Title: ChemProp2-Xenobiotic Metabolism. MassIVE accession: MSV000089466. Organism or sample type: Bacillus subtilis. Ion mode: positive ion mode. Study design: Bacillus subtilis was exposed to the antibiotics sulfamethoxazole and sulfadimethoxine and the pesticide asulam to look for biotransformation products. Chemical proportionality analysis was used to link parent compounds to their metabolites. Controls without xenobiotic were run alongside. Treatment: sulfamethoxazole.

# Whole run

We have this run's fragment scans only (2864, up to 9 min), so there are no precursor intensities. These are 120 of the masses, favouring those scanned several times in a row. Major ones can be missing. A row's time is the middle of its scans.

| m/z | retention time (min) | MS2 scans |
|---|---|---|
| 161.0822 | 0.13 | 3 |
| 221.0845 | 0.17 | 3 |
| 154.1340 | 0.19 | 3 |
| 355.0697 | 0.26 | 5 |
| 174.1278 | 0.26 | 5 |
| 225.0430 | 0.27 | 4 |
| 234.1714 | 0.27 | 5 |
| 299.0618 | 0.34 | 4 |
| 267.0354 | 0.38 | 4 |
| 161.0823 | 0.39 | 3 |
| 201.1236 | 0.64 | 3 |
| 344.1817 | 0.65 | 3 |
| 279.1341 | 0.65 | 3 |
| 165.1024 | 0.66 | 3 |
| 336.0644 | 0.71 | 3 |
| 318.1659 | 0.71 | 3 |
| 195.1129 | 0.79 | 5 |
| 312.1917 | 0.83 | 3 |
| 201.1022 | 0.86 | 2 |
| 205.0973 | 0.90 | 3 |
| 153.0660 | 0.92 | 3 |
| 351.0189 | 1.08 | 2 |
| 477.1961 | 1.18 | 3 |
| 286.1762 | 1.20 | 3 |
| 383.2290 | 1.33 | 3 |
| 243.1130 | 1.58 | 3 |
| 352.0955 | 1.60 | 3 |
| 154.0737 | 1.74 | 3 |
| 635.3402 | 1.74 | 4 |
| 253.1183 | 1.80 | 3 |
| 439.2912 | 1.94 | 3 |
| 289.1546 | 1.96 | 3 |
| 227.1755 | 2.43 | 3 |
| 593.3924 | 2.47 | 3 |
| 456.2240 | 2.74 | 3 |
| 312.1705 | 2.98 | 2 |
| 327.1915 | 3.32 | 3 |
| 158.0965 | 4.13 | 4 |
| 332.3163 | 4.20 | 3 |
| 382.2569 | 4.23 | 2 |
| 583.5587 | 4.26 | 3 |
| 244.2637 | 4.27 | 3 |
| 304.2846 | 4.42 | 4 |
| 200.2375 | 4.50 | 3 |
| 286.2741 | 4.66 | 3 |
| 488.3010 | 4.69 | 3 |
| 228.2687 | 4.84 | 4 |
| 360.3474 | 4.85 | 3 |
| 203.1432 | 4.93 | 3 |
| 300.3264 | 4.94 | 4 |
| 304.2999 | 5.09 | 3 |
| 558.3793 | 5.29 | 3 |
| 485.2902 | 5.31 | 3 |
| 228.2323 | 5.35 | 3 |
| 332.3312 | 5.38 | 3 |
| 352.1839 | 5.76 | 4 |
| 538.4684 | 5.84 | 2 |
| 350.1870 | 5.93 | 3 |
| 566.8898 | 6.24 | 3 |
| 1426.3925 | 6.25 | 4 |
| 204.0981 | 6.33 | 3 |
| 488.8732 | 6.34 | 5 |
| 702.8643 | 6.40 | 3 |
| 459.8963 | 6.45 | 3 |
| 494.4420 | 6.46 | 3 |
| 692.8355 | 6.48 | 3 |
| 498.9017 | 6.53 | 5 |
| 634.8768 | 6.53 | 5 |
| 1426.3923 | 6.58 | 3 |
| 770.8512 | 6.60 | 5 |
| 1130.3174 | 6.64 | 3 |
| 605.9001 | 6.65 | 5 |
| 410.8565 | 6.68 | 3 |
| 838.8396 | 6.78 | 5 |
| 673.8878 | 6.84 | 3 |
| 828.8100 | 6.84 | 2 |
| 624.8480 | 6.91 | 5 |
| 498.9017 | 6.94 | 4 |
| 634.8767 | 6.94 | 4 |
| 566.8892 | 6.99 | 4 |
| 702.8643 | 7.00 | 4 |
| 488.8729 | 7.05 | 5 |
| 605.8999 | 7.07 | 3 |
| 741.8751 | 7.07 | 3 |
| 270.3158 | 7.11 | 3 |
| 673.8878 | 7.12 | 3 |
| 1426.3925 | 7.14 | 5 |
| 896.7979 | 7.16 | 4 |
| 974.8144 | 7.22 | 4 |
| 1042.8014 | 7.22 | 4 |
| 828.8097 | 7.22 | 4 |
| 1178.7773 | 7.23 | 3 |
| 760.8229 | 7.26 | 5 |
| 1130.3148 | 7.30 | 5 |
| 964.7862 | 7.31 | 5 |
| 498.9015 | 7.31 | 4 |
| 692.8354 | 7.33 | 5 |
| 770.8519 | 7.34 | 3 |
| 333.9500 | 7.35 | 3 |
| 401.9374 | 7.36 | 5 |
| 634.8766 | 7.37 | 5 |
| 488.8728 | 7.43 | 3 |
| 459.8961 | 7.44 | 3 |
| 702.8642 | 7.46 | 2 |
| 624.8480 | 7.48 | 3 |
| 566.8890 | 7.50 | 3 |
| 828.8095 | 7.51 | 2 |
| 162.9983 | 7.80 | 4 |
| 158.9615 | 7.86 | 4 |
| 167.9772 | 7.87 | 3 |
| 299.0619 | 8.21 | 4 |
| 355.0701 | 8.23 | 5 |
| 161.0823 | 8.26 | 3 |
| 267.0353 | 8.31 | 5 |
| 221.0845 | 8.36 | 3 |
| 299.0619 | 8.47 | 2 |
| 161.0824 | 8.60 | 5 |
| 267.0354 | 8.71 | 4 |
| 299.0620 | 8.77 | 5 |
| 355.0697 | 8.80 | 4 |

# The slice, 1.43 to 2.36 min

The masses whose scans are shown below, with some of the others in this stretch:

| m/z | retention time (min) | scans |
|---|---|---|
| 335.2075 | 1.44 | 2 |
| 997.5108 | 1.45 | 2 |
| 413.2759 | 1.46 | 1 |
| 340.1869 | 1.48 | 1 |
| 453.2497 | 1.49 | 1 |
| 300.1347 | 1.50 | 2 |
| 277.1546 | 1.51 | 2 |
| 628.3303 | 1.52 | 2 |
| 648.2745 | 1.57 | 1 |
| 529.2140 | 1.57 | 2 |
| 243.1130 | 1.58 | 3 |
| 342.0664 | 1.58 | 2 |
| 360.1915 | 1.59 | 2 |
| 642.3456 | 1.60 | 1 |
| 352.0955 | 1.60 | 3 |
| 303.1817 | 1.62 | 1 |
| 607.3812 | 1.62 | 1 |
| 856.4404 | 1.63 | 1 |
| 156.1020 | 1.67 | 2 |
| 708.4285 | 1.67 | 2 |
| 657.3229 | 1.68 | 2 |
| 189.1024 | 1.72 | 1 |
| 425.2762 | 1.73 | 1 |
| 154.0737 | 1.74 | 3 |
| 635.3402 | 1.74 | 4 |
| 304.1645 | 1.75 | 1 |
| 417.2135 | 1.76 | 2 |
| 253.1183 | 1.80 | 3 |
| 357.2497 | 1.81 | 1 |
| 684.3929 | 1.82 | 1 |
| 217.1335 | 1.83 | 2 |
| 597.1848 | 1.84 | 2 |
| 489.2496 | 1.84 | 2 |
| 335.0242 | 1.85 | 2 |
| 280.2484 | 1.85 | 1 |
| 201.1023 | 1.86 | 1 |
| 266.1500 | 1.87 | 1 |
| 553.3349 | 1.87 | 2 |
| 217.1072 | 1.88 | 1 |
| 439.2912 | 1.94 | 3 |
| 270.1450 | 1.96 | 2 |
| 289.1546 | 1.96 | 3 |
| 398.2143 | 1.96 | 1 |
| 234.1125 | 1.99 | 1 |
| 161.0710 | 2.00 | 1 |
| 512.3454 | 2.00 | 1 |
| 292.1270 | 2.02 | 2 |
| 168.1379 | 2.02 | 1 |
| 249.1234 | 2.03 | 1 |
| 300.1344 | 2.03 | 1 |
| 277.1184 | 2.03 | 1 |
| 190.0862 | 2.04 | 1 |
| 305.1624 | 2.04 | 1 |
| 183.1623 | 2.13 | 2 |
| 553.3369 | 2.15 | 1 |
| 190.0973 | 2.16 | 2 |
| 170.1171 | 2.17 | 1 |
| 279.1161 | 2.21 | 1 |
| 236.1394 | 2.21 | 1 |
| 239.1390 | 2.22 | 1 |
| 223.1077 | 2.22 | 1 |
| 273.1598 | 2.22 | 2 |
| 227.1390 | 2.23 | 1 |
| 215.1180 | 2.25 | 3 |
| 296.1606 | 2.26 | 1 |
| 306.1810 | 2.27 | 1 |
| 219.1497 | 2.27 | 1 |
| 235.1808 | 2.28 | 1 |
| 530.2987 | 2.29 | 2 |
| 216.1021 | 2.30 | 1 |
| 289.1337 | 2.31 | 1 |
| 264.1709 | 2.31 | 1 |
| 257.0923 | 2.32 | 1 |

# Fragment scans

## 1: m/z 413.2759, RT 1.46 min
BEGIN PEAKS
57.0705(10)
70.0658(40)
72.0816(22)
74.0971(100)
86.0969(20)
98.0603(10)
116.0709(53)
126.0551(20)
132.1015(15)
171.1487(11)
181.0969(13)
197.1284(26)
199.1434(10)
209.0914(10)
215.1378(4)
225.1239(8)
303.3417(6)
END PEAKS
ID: Ion formula probably C20H37N4O5+. The call may need more than this one scan.
Assigned peaks:
57.0705 = C4H9+
70.0658 = C4H8N+
72.0816 = C4H10N+
74.0971 = C4H12N+
86.0969 = C5H12N+
98.0603 = C5H8NO+
116.0709 = C5H10NO2+
126.0551 = C6H8NO2+
132.1015 = C6H14NO2+
171.1487 = C9H19N2O+
181.0969 = C9H13N2O2+
197.1284 = C10H17N2O2+
225.1239 = C11H17N2O3+ (loss of C9H20N2O2)

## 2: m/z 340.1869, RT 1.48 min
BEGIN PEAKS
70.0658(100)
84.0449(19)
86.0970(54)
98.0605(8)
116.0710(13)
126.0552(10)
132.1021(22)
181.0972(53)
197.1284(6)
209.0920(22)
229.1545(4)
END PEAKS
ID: [M+H]+ of C16H25N3O5; a weak lead is CCC(C)C(NC(=O)C1CCC(=O)N1)C(=O)N1CCCC1C(=O)O or something close to it.
Structure candidates for C16H25N3O5 [M+H]+, most likely first:
0.06 CCC(C)C(NC(=O)C1CCC(=O)N1)C(=O)N1CCCC1C(=O)O
0.03 CC(C)CC(NC(=O)C1CCCN1C(=O)C1CCC(=O)N1)C(=O)O (in silico)
0.03 CCC(C)C(NC(=O)C1CCCN1C(=O)C1CCC(=O)N1)C(=O)O (in silico)
0.88 something else
Assigned peaks:
70.0658 = C4H8N+
84.0449 = C4H6NO+
86.0970 = C5H12N+
98.0605 = C5H8NO+
116.0710 = C5H10NO2+
126.0552 = C6H8NO2+
132.1021 = C6H14NO2+
181.0972 = C9H13N2O2+ (loss of C7H13NO3)
197.1284 = C10H17N2O2+ (loss of C6H9NO3)
209.0920 = C10H13N2O3+ (loss of C6H13NO2)
229.1545 = C11H21N2O3+ (loss of C5H5NO2)

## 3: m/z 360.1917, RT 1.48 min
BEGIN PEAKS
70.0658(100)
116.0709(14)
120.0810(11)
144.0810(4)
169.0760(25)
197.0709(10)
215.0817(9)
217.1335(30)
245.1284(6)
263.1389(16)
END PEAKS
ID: [M+H]+ of C19H25N3O4; probably Pro-Phe-Pro, O=C(NC(Cc1ccccc1)C(=O)N1CCCC1C(=O)O)C1CCCN1 or a near isomer. Likely class: Polypeptides.
Assigned peaks:
70.0658 = C4H8N+
116.0709 = C5H10NO2+
120.0810 = C8H10N+
144.0810 = C10H10N+
169.0760 = C11H9N2+ (loss of C8H17NO4)
197.0709 = C12H9N2O+ (loss of C7H17NO3)
215.0817 = C12H11N2O2+ (loss of C7H15NO2)
217.1335 = C13H17N2O+ (loss of C6H9NO3)
245.1284 = C14H17N2O2+ (loss of C5H9NO2)
263.1389 = C14H19N2O3+ (loss of C5H7NO)

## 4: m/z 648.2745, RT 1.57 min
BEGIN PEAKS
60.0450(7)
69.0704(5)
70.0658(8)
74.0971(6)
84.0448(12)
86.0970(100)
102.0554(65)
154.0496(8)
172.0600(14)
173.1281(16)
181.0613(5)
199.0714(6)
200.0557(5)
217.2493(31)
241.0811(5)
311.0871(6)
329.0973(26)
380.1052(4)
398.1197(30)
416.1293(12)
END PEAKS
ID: C26H42N5O14+; most likely C26H41N5O14 as [M+H]+. No structure assigned. Likely class: Carboxylic acids and derivatives.
Assigned peaks:
60.0450 = C2H6NO+
69.0704 = C5H9+
70.0658 = C4H8N+
74.0971 = C4H12N+
84.0448 = C4H6NO+
86.0970 = C5H12N+
102.0554 = C4H8NO2+
154.0496 = C7H8NO3+
172.0600 = C7H10NO4+
173.1281 = C8H17N2O2+
181.0613 = C8H9N2O3+
199.0714 = C8H11N2O4+
200.0557 = C8H10NO5+
398.1197 = C16H20N3O9+

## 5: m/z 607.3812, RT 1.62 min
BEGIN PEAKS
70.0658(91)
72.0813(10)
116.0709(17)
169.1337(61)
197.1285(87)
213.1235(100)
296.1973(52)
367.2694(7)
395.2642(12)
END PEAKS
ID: [M+H]+ of C30H50N6O7; a weak lead is CC(C)C(NC(=O)C1CCCN1)C(=O)NC(C(=O)NC(C(=O)N1CCCC1C(=O)N1CCCC1C(=O)O)C(C)C)C(C)C or something close to it.
Assigned peaks:
70.0658 = C4H8N+
72.0813 = C4H10N+
116.0709 = C5H10NO2+
169.1337 = C9H17N2O+
197.1285 = C10H17N2O2+
213.1235 = C10H17N2O3+
296.1973 = C15H26N3O3+
367.2694 = C18H39O7+

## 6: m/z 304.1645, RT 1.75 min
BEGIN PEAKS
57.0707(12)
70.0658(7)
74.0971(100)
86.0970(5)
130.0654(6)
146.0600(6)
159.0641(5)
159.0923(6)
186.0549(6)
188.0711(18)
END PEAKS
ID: Small ions: 159.0923 C10H11N2+, 146.0600 C9H8NO+, 130.0654 C9H8N+, 86.0970 C5H12N+. No formula scored well. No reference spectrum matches.

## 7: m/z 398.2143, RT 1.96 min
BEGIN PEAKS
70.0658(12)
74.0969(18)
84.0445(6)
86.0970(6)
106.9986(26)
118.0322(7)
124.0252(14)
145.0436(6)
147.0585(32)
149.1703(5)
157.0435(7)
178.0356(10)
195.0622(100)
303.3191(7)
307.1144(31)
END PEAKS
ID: Small ions: 86.0970 C5H12N+, 84.0445 C4H6NO+, 74.0969 C4H12N+. No formula scored well. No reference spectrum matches.

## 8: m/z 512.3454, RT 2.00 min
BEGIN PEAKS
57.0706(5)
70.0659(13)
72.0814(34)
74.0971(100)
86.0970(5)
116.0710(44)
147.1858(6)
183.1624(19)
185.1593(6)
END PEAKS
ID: Small ions: 116.0710 C5H10NO2+, 72.0814 C4H10N+. No formula scored well. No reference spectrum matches.

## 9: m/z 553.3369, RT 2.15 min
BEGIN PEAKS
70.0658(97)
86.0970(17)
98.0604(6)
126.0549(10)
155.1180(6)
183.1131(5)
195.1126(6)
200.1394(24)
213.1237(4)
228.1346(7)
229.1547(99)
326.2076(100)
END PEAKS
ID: Small ions: 155.1180 C8H15N2O+, 126.0549 C6H8NO2+, 98.0604 C5H8NO+, 86.0970 C5H12N+. No formula scored well. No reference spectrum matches.

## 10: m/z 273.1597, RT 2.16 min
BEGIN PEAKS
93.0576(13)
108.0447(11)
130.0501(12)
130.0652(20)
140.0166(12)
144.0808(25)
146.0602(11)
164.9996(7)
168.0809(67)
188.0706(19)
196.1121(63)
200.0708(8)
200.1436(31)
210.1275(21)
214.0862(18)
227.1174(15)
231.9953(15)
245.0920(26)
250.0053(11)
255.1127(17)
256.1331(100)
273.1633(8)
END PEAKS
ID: C16H21N2O2+; most likely C16H20N2O2 as [M+H]+. No structure assigned.
Assigned peaks:
93.0576 = C6H7N+•
108.0447 = C6H6NO+ (loss of C10H15NO)
130.0652 = C9H8N+ (loss of C7H13NO2)
144.0808 = C10H10N+ (loss of C6H11NO2)
146.0602 = C9H8NO+ (loss of C7H13NO)
168.0809 = C12H10N+ (loss of C4H11NO2)
188.0706 = C11H10NO2+ (loss of C5H11N)
196.1121 = C14H14N+ (loss of C2H7NO2)
200.0708 = C12H10NO2+ (loss of C4H11N)
200.1436 = C14H18N+ (loss of C2H3NO2)
210.1275 = C15H16N+ (loss of CH5NO2)
214.0862 = C13H12NO2+ (loss of C3H9N)
227.1174 = C14H15N2O+ (loss of C2H6O)
256.1331 = C16H18NO2+ (loss of NH3)
273.1633 = C16H21N2O2+ (precursor)

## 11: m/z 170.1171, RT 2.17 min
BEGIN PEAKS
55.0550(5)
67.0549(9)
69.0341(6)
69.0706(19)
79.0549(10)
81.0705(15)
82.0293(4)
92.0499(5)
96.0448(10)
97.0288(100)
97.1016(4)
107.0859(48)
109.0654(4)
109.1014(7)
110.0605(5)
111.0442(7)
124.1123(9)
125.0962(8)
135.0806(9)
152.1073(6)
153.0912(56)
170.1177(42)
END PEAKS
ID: Composition C9H16NO2+; not identified further.
Assigned peaks:
55.0550 = C4H7+ (loss of C5H9NO2)
67.0549 = C5H7+ (loss of C4H9NO2)
69.0341 = C4H5O+ (loss of C5H11NO)
69.0706 = C5H9+ (loss of C4H7NO2)
79.0549 = C6H7+ (loss of C3H9NO2)
81.0705 = C6H9+ (loss of C3H7NO2)
82.0293 = C4H4NO+ (loss of C5H12O)
92.0499 = C6H6N+
96.0448 = C5H6NO+ (loss of C4H10O)
97.0288 = C5H5O2+ (loss of C4H11N)
97.1016 = C7H13+ (loss of C2H3NO2)
107.0859 = C8H11+ (loss of CH5NO2)
109.0654 = C7H9O+ (loss of C2H7NO)
109.1014 = C8H13+ (loss of CH3NO2)
110.0605 = C6H8NO+ (loss of C3H8O)
111.0442 = C6H7O2+ (loss of C3H9N)
124.1123 = C8H14N+ (loss of CH2O2)
125.0962 = C8H13O+ (loss of CH3NO)
135.0806 = C9H11O+ (loss of H2O + NH3)
152.1073 = C9H14NO+ (loss of H2O)
153.0912 = C9H13O2+ (loss of NH3)
170.1177 = C9H16NO2+ (precursor)

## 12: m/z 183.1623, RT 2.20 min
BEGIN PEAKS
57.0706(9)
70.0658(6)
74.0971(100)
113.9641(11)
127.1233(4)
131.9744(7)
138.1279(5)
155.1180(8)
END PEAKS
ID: Small ions: 138.1279 C9H16N+. No formula scored well. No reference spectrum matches.

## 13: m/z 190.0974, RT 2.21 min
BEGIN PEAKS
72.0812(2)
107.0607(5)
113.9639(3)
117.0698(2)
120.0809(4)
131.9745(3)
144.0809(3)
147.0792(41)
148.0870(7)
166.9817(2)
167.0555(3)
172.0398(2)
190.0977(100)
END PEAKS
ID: C10H12N3O+; most likely C10H11N3O as [M+H]+. No structure assigned.
Assigned peaks:
107.0607 = C6H7N2+ (loss of C4H5NO)
117.0698 = C9H9+ (loss of CH3N3O)
120.0809 = C8H10N+ (loss of C2H2N2O)
147.0792 = C8H9N3+•
148.0870 = C8H10N3+ (loss of C2H2O)
190.0977 = C10H12N3O+ (precursor)

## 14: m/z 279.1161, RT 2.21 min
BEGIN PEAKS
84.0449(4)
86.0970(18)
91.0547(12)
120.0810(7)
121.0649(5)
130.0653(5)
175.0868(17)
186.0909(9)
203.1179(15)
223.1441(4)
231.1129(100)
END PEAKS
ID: C14H19N2O2S+; most likely C14H18N2O2S as [M+H]+. No structure assigned.
Structure candidates for C14H18N2O2S [M+H]+, most likely first:
0.21 3-benzyl-6-(2-methylsulfanylethyl)piperazine-2,5-dione, CSCCC1NC(=O)C(Cc2ccccc2)NC1=O (in silico)
0.79 something else
Assigned peaks:
84.0449 = C4H6NO+ (loss of C10H13NOS)
86.0970 = C5H12N+ (loss of C9H7NO2S)
91.0547 = C7H7+ (loss of C7H12N2O2S)
120.0810 = C8H10N+ (loss of C6H9NO2S)
121.0649 = C8H9O+ (loss of C6H10N2OS)
130.0653 = C9H8N+ (loss of C5H11NO2S)
175.0868 = C10H11N2O+ (loss of C4H8OS)
186.0909 = C12H12NO+ (loss of C2H7NOS)
203.1179 = C12H15N2O+ (loss of C2H4OS)
231.1129 = C13H15N2O2+ (loss of CH4S)

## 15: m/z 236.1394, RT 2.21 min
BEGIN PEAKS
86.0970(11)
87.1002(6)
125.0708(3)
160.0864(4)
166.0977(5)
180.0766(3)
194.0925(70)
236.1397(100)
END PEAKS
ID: Composition C12H18N3O2+; not identified further.
Assigned peaks:
86.0970 = C5H12N+ (loss of C7H6N2O2)
125.0708 = C6H9N2O+ (loss of C6H9NO)
160.0864 = C9H10N3+ (loss of C3H8O2)
166.0977 = C8H12N3O+ (loss of C4H6O)
180.0766 = C8H10N3O2+ (loss of C4H8)
194.0925 = C9H12N3O2+ (loss of C3H6)
236.1397 = C12H18N3O2+ (precursor)

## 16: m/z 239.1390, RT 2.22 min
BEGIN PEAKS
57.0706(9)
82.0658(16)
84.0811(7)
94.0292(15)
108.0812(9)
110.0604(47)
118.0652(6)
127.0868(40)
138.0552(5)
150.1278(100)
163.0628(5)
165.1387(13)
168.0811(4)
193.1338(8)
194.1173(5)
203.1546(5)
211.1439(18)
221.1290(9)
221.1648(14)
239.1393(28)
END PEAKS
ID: Composition C12H19N2O3+; not identified further.
Assigned peaks:
57.0706 = C4H9+ (loss of C8H10N2O3)
82.0658 = C5H8N+ (loss of C7H11NO3)
84.0811 = C5H10N+ (loss of C7H9NO3)
94.0292 = C5H4NO+ (loss of C7H15NO2)
108.0812 = C7H10N+ (loss of C5H9NO3)
110.0604 = C6H8NO+ (loss of C6H11NO2)
118.0652 = C8H8N+ (loss of C4H11NO3)
127.0868 = C6H11N2O+ (loss of C6H8O2)
138.0552 = C7H8NO2+ (loss of C5H11NO)
150.1278 = C10H16N+ (loss of C2H3NO3)
165.1387 = C10H17N2+ (loss of C2H2O3)
168.0811 = C12H10N+
193.1338 = C11H17N2O+ (loss of CH2O2)
194.1173 = C11H16NO2+ (loss of CH3NO)
211.1439 = C11H19N2O2+ (loss of CO)
221.1290 = C12H17N2O2+ (loss of H2O)
239.1393 = C12H19N2O3+ (precursor)

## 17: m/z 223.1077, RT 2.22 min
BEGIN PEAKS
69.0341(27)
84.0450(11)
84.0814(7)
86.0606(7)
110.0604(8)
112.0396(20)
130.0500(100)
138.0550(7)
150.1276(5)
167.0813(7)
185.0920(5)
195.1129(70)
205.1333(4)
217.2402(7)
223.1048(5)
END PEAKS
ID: Ion formula probably C11H15N2O3+.
Assigned peaks:
69.0341 = C4H5O+ (loss of C7H10N2O2)
84.0450 = C4H6NO+ (loss of C7H9NO2)
84.0814 = C5H10N+ (loss of C6H5NO3)
86.0606 = C4H8NO+ (loss of C7H7NO2)
110.0604 = C6H8NO+ (loss of C5H7NO2)
112.0396 = C5H6NO2+ (loss of C6H9NO)
130.0500 = C5H8NO3+ (loss of C6H7N)
138.0550 = C7H8NO2+ (loss of C4H7NO)
167.0813 = C8H11N2O2+ (loss of C3H4O)
185.0920 = C8H13N2O3+ (loss of C3H2)
195.1129 = C10H15N2O2+ (loss of CO)

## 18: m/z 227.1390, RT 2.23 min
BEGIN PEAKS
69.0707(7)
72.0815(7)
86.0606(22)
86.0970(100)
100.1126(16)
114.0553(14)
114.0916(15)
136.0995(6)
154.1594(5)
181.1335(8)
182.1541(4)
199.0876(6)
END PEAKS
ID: C11H19N2O3+; most likely C11H18N2O3 as [M+H]+. No structure assigned. Likely class: Carboxylic acids and derivatives.
Structure candidates for C11H18N2O3 [M+H]+, most likely first:
0.15 cyclo(L-Leu-L-4-Hyp), CC(C)CC1NC(=O)C2CC(O)CN2C1=O
0.11 CC(C)CC1NC(=O)C2C(O)CCN2C1=O
0.06 CCC(C)C1NC(=O)C2CC(O)CN2C1=O
0.04 CCC(C)C1NC(=O)C2C(O)CCN2C1=O
0.03 CC(C)CC1N=C(O)C2CCC(O)N2C1=O
0.61 something else
Assigned peaks:
69.0707 = C5H9+ (loss of C6H10N2O3)
72.0815 = C4H10N+ (loss of C7H9NO3)
86.0606 = C4H8NO+ (loss of C7H11NO2)
86.0970 = C5H12N+ (loss of C6H7NO3)
100.1126 = C6H14N+ (loss of C5H5NO3)
114.0553 = C5H8NO2+ (loss of C6H11NO)
114.0916 = C6H12NO+ (loss of C5H7NO2)
181.1335 = C10H17N2O+ (loss of CH2O2)

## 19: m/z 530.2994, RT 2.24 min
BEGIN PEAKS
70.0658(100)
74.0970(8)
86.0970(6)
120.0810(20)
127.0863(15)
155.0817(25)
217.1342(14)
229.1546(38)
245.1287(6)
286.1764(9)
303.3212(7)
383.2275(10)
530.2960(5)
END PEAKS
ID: [M+H]+ of C27H39N5O6; a weak lead is CCC(C)C(NC(=O)C1CCCN1C(=O)CNC(=O)C1CCCN1C(=O)C(N)Cc1ccccc1)C(=O)O or something close to it.
Structure candidates for C27H39N5O6 [M+H]+, most likely first:
0.40 CCC(C)C(NC(=O)C1CCCN1C(=O)CNC(=O)C1CCCN1C(=O)C(N)Cc1ccccc1)C(=O)O
0.04 CC(C)CC(NC(=O)C1CCCN1C(=O)CNC(=O)C1CCCN1C(=O)C(N)Cc1ccccc1)C(=O)O (in silico)
0.56 something else
Assigned peaks:
70.0658 = C4H8N+
74.0970 = C4H12N+
86.0970 = C5H12N+
120.0810 = C8H10N+
127.0863 = C6H11N2O+
155.0817 = C7H11N2O2+
217.1342 = C13H17N2O+
229.1546 = C11H21N2O3+
245.1287 = C14H17N2O2+
286.1764 = C13H24N3O4+
530.2960 = C27H40N5O6+ (precursor)

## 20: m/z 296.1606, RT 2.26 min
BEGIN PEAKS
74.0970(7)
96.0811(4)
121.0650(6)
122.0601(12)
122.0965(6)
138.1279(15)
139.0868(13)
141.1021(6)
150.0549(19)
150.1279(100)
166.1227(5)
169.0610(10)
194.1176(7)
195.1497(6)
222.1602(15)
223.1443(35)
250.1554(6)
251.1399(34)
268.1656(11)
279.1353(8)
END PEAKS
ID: Ion formula probably C14H22N3O4+.
Assigned peaks:
74.0970 = C4H12N+
96.0811 = C6H10N+
121.0650 = C8H9O+ (loss of C6H13N3O3)
122.0601 = C7H8NO+ (loss of C7H14N2O3)
122.0965 = C8H12N+ (loss of C6H10N2O4)
138.1279 = C9H16N+ (loss of C5H6N2O4)
139.0868 = C7H11N2O+ (loss of C7H11NO3)
141.1021 = C7H13N2O+ (loss of C7H9NO3)
150.0549 = C8H8NO2+ (loss of C6H14N2O2)
150.1279 = C10H16N+ (loss of C4H6N2O4)
166.1227 = C10H16NO+ (loss of C4H6N2O3)
169.0610 = C7H9N2O3+ (loss of C7H13NO)
194.1176 = C11H16NO2+ (loss of C3H6N2O2)
195.1497 = C11H19N2O+ (loss of C3H3NO3)
222.1602 = C12H20N3O+ (loss of C2H2O3)
223.1443 = C12H19N2O2+ (loss of C2H3NO2)
250.1554 = C13H20N3O2+ (loss of CH2O2)
251.1399 = C13H19N2O3+ (loss of CH3NO)
268.1656 = C13H22N3O3+ (loss of CO)
279.1353 = C14H19N2O4+ (loss of NH3)

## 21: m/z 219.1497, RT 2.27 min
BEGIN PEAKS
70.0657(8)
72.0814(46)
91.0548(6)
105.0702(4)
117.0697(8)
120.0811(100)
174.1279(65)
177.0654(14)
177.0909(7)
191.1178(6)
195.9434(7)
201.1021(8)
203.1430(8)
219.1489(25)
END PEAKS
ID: Composition C13H19N2O+; not identified further.
Structure candidates, most likely first:
0.14 3-benzyl-6,6-dimethylpiperazin-2-one, CC1(C)CNC(Cc2ccccc2)C(=O)N1 as [M+H]+
0.04 2-[(2-hydroxy-2-phenylethyl)amino]-3-methylbutanamide, CC(C)C(NCC(O)c1ccccc1)C(N)=O as [M+H-H2O]+
0.82 something else
Assigned peaks:
70.0657 = C4H8N+ (loss of C9H11NO)
72.0814 = C4H10N+ (loss of C9H9NO)
91.0548 = C7H7+ (loss of C6H12N2O)
105.0702 = C8H9+ (loss of C5H10N2O)
117.0697 = C9H9+ (loss of C4H10N2O)
120.0811 = C8H10N+ (loss of C5H9NO)
174.1279 = C12H16N+ (loss of CH3NO)
191.1178 = C11H15N2O+ (loss of C2H4)
219.1489 = C13H19N2O+ (precursor)

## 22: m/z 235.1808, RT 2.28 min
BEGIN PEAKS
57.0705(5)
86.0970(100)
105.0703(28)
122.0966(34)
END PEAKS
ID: C14H23N2O+; most likely C14H22N2O as [M+H]+. No structure assigned. Likely class: Carboxylic acids and derivatives.
Assigned peaks:
57.0705 = C4H9+ (loss of C10H14N2O)
86.0970 = C5H12N+ (loss of C9H11NO)
105.0703 = C8H9+ (loss of C6H14N2O)
122.0966 = C8H12N+ (loss of C6H11NO)

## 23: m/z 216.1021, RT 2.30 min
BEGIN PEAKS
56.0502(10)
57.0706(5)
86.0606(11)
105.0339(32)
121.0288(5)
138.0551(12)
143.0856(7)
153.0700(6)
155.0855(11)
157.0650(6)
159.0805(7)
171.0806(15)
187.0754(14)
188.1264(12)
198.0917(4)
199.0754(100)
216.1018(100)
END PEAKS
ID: C13H14NO2+; most likely C13H13NO2 as [M+H]+. No structure assigned.
Assigned peaks:
56.0502 = C3H6N+ (loss of C10H8O2)
57.0706 = C4H9+ (loss of C9H5NO2)
86.0606 = C4H8NO+ (loss of C9H6O)
105.0339 = C7H5O+ (loss of C6H9NO)
121.0288 = C7H5O2+ (loss of C6H9N)
138.0551 = C7H8NO2+ (loss of C6H6)
143.0856 = C11H11+ (loss of C2H3NO2)
153.0700 = C12H9+ (loss of CH5NO2)
155.0855 = C12H11+ (loss of CH3NO2)
157.0650 = C11H9O+ (loss of C2H5NO)
159.0805 = C11H11O+ (loss of C2H3NO)
171.0806 = C12H11O+ (loss of CH3NO)
187.0754 = C12H11O2+ (loss of CH3N)
198.0917 = C13H12NO+ (loss of H2O)
199.0754 = C13H11O2+ (loss of NH3)
216.1018 = C13H14NO2+ (precursor)

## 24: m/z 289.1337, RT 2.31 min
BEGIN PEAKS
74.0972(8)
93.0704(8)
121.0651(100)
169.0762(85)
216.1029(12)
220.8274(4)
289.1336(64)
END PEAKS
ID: Composition C19H17N2O+; not identified further.
Assigned peaks:
93.0704 = C7H9+ (loss of C12H8N2O)
121.0651 = C8H9O+ (loss of C11H8N2)
169.0762 = C11H9N2+ (loss of C8H8O)
289.1336 = C19H17N2O+ (precursor)

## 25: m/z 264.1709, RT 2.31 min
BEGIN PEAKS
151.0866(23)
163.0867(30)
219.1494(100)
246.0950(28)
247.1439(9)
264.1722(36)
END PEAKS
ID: C14H22N3O2+; most likely C14H21N3O2 as [M+H]+. No structure assigned.
Structure candidates for C14H21N3O2 [M+H]+, most likely first:
0.11 CC(C)CC(C(N)=O)n1nc2c(cc1=O)CCCC2 (in silico)
0.89 something else
Assigned peaks:
151.0866 = C8H11N2O+ (loss of C6H11NO)
163.0867 = C9H11N2O+ (loss of C5H11NO)
219.1494 = C13H19N2O+ (loss of CH3NO)
247.1439 = C14H19N2O2+ (loss of NH3)
264.1722 = C14H22N3O2+ (precursor)

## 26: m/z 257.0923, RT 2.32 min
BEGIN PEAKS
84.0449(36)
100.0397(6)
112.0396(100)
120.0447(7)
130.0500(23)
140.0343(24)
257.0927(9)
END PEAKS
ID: Composition C14H13N2O3+; not identified further.
Assigned peaks:
84.0449 = C4H6NO+ (loss of C10H7NO2)
100.0397 = C4H6NO2+ (loss of C10H7NO)
112.0396 = C5H6NO2+ (loss of C9H7NO)
120.0447 = C7H6NO+ (loss of C7H7NO2)
130.0500 = C5H8NO3+ (loss of C9H5N)
140.0343 = C6H6NO3+ (loss of C8H7N)
257.0927 = C14H13N2O3+ (precursor)

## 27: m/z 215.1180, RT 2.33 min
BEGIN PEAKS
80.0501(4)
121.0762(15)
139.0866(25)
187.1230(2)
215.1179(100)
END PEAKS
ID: Composition C13H15N2O+; not identified further. Possibly formed in the source.
Assigned peaks:
80.0501 = C5H6N+ (loss of C8H9NO)
121.0762 = C7H9N2+ (loss of C6H6O)
139.0866 = C7H11N2O+ (loss of C6H4)
187.1230 = C12H15N2+ (loss of CO)
215.1179 = C13H15N2O+ (precursor)

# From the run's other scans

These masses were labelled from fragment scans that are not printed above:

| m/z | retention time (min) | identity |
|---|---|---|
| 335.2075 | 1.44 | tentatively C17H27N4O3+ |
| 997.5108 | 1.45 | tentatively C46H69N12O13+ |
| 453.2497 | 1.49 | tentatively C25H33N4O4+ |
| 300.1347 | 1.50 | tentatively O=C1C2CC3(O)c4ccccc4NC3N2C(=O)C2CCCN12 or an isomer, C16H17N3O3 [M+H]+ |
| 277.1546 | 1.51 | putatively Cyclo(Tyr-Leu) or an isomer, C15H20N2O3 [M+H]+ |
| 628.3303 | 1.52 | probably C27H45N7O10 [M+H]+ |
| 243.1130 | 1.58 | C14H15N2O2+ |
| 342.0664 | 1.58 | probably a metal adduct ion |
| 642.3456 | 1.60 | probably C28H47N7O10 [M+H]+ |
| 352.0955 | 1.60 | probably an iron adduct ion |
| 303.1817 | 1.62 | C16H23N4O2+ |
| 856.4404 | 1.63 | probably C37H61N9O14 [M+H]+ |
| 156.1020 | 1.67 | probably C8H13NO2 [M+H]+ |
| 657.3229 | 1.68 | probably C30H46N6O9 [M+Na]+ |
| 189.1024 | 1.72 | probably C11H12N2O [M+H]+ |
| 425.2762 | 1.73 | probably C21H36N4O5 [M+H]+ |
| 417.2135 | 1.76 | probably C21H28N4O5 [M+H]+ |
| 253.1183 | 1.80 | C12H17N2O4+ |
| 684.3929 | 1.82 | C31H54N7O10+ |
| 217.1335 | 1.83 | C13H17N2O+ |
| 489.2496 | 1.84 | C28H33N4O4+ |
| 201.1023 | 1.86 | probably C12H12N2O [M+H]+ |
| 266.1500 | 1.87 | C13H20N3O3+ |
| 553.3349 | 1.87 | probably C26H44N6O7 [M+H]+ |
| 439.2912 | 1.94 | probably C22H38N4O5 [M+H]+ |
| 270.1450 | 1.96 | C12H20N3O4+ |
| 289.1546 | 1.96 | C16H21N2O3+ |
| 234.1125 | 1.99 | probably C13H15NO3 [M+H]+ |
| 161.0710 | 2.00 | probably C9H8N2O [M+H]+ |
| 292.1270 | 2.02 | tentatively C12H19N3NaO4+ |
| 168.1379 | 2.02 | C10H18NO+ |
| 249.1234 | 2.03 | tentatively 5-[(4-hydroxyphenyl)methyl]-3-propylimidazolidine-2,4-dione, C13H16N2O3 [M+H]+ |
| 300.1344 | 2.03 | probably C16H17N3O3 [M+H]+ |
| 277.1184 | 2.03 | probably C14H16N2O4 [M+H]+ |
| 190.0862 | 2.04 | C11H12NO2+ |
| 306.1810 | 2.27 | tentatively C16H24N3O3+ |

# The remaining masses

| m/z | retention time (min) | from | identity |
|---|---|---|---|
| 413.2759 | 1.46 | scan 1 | tentatively C20H37N4O5+ |
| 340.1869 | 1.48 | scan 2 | tentatively CCC(C)C(NC(=O)C1CCC(=O)N1)C(=O)N1CCCC1C(=O)O or an isomer, C16H25N3O5 [M+H]+ |
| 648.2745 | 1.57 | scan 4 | probably C26H41N5O14 [M+H]+ |
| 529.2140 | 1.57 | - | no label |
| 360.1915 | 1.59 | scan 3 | likely Pro-Phe-Pro or an isomer, C19H25N3O4 [M+H]+ |
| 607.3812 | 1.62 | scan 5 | tentatively CC(C)C(NC(=O)C1CCCN1)C(=O)NC(C(=O)NC(C(=O)N1CCCC1C(=O)N1CCCC1C(=O)O)C(C)C)C(C)C or an isomer, C30H50N6O7 [M+H]+ |
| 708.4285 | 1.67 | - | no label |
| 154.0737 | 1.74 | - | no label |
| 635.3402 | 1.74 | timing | probably [M+H]+ of the molecule that gives 657.3229 (C30H46N6O9) |
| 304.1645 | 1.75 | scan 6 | no label |
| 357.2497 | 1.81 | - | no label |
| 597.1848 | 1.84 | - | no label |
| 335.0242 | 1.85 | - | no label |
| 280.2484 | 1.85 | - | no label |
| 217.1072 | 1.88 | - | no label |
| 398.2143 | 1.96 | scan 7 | no label |
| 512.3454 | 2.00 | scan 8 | no label |
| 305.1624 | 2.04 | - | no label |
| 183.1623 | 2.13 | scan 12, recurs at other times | no label (perhaps background, or a peak's tail) |
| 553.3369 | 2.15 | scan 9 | no label |
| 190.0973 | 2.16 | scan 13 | probably C10H11N3O [M+H]+ |
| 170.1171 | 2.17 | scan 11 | C9H16NO2+ |
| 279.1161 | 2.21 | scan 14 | probably C14H18N2O2S [M+H]+ |
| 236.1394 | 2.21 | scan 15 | C12H18N3O2+ |
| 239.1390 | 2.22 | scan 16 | C12H19N2O3+ |
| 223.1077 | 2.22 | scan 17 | tentatively C11H15N2O3+ |
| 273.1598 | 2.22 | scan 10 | probably C16H20N2O2 [M+H]+ |
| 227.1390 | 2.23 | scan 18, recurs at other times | probably C11H18N2O3 [M+H]+ (perhaps background, or a peak's tail) |
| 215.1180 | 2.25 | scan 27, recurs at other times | C13H15N2O+ (perhaps background, or a peak's tail) |
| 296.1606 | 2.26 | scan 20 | tentatively C14H22N3O4+ |
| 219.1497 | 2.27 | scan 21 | C13H19N2O+ |
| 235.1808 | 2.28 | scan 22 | probably C14H22N2O [M+H]+ |
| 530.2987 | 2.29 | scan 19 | tentatively CCC(C)C(NC(=O)C1CCCN1C(=O)CNC(=O)C1CCCN1C(=O)C(N)Cc1ccccc1)C(=O)O or an isomer, C27H39N5O6 [M+H]+ |
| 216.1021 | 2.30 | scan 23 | probably C13H13NO2 [M+H]+ |
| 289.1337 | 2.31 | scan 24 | C19H17N2O+ |
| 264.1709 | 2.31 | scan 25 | probably C14H21N3O2 [M+H]+ |
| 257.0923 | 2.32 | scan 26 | C14H13N2O3+ |

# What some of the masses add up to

- At 1.68 min, 2 masses probably come from one molecule, C30H46N6O9: 657.3229 [M+Na]+ and 635.3402 [M+H]+.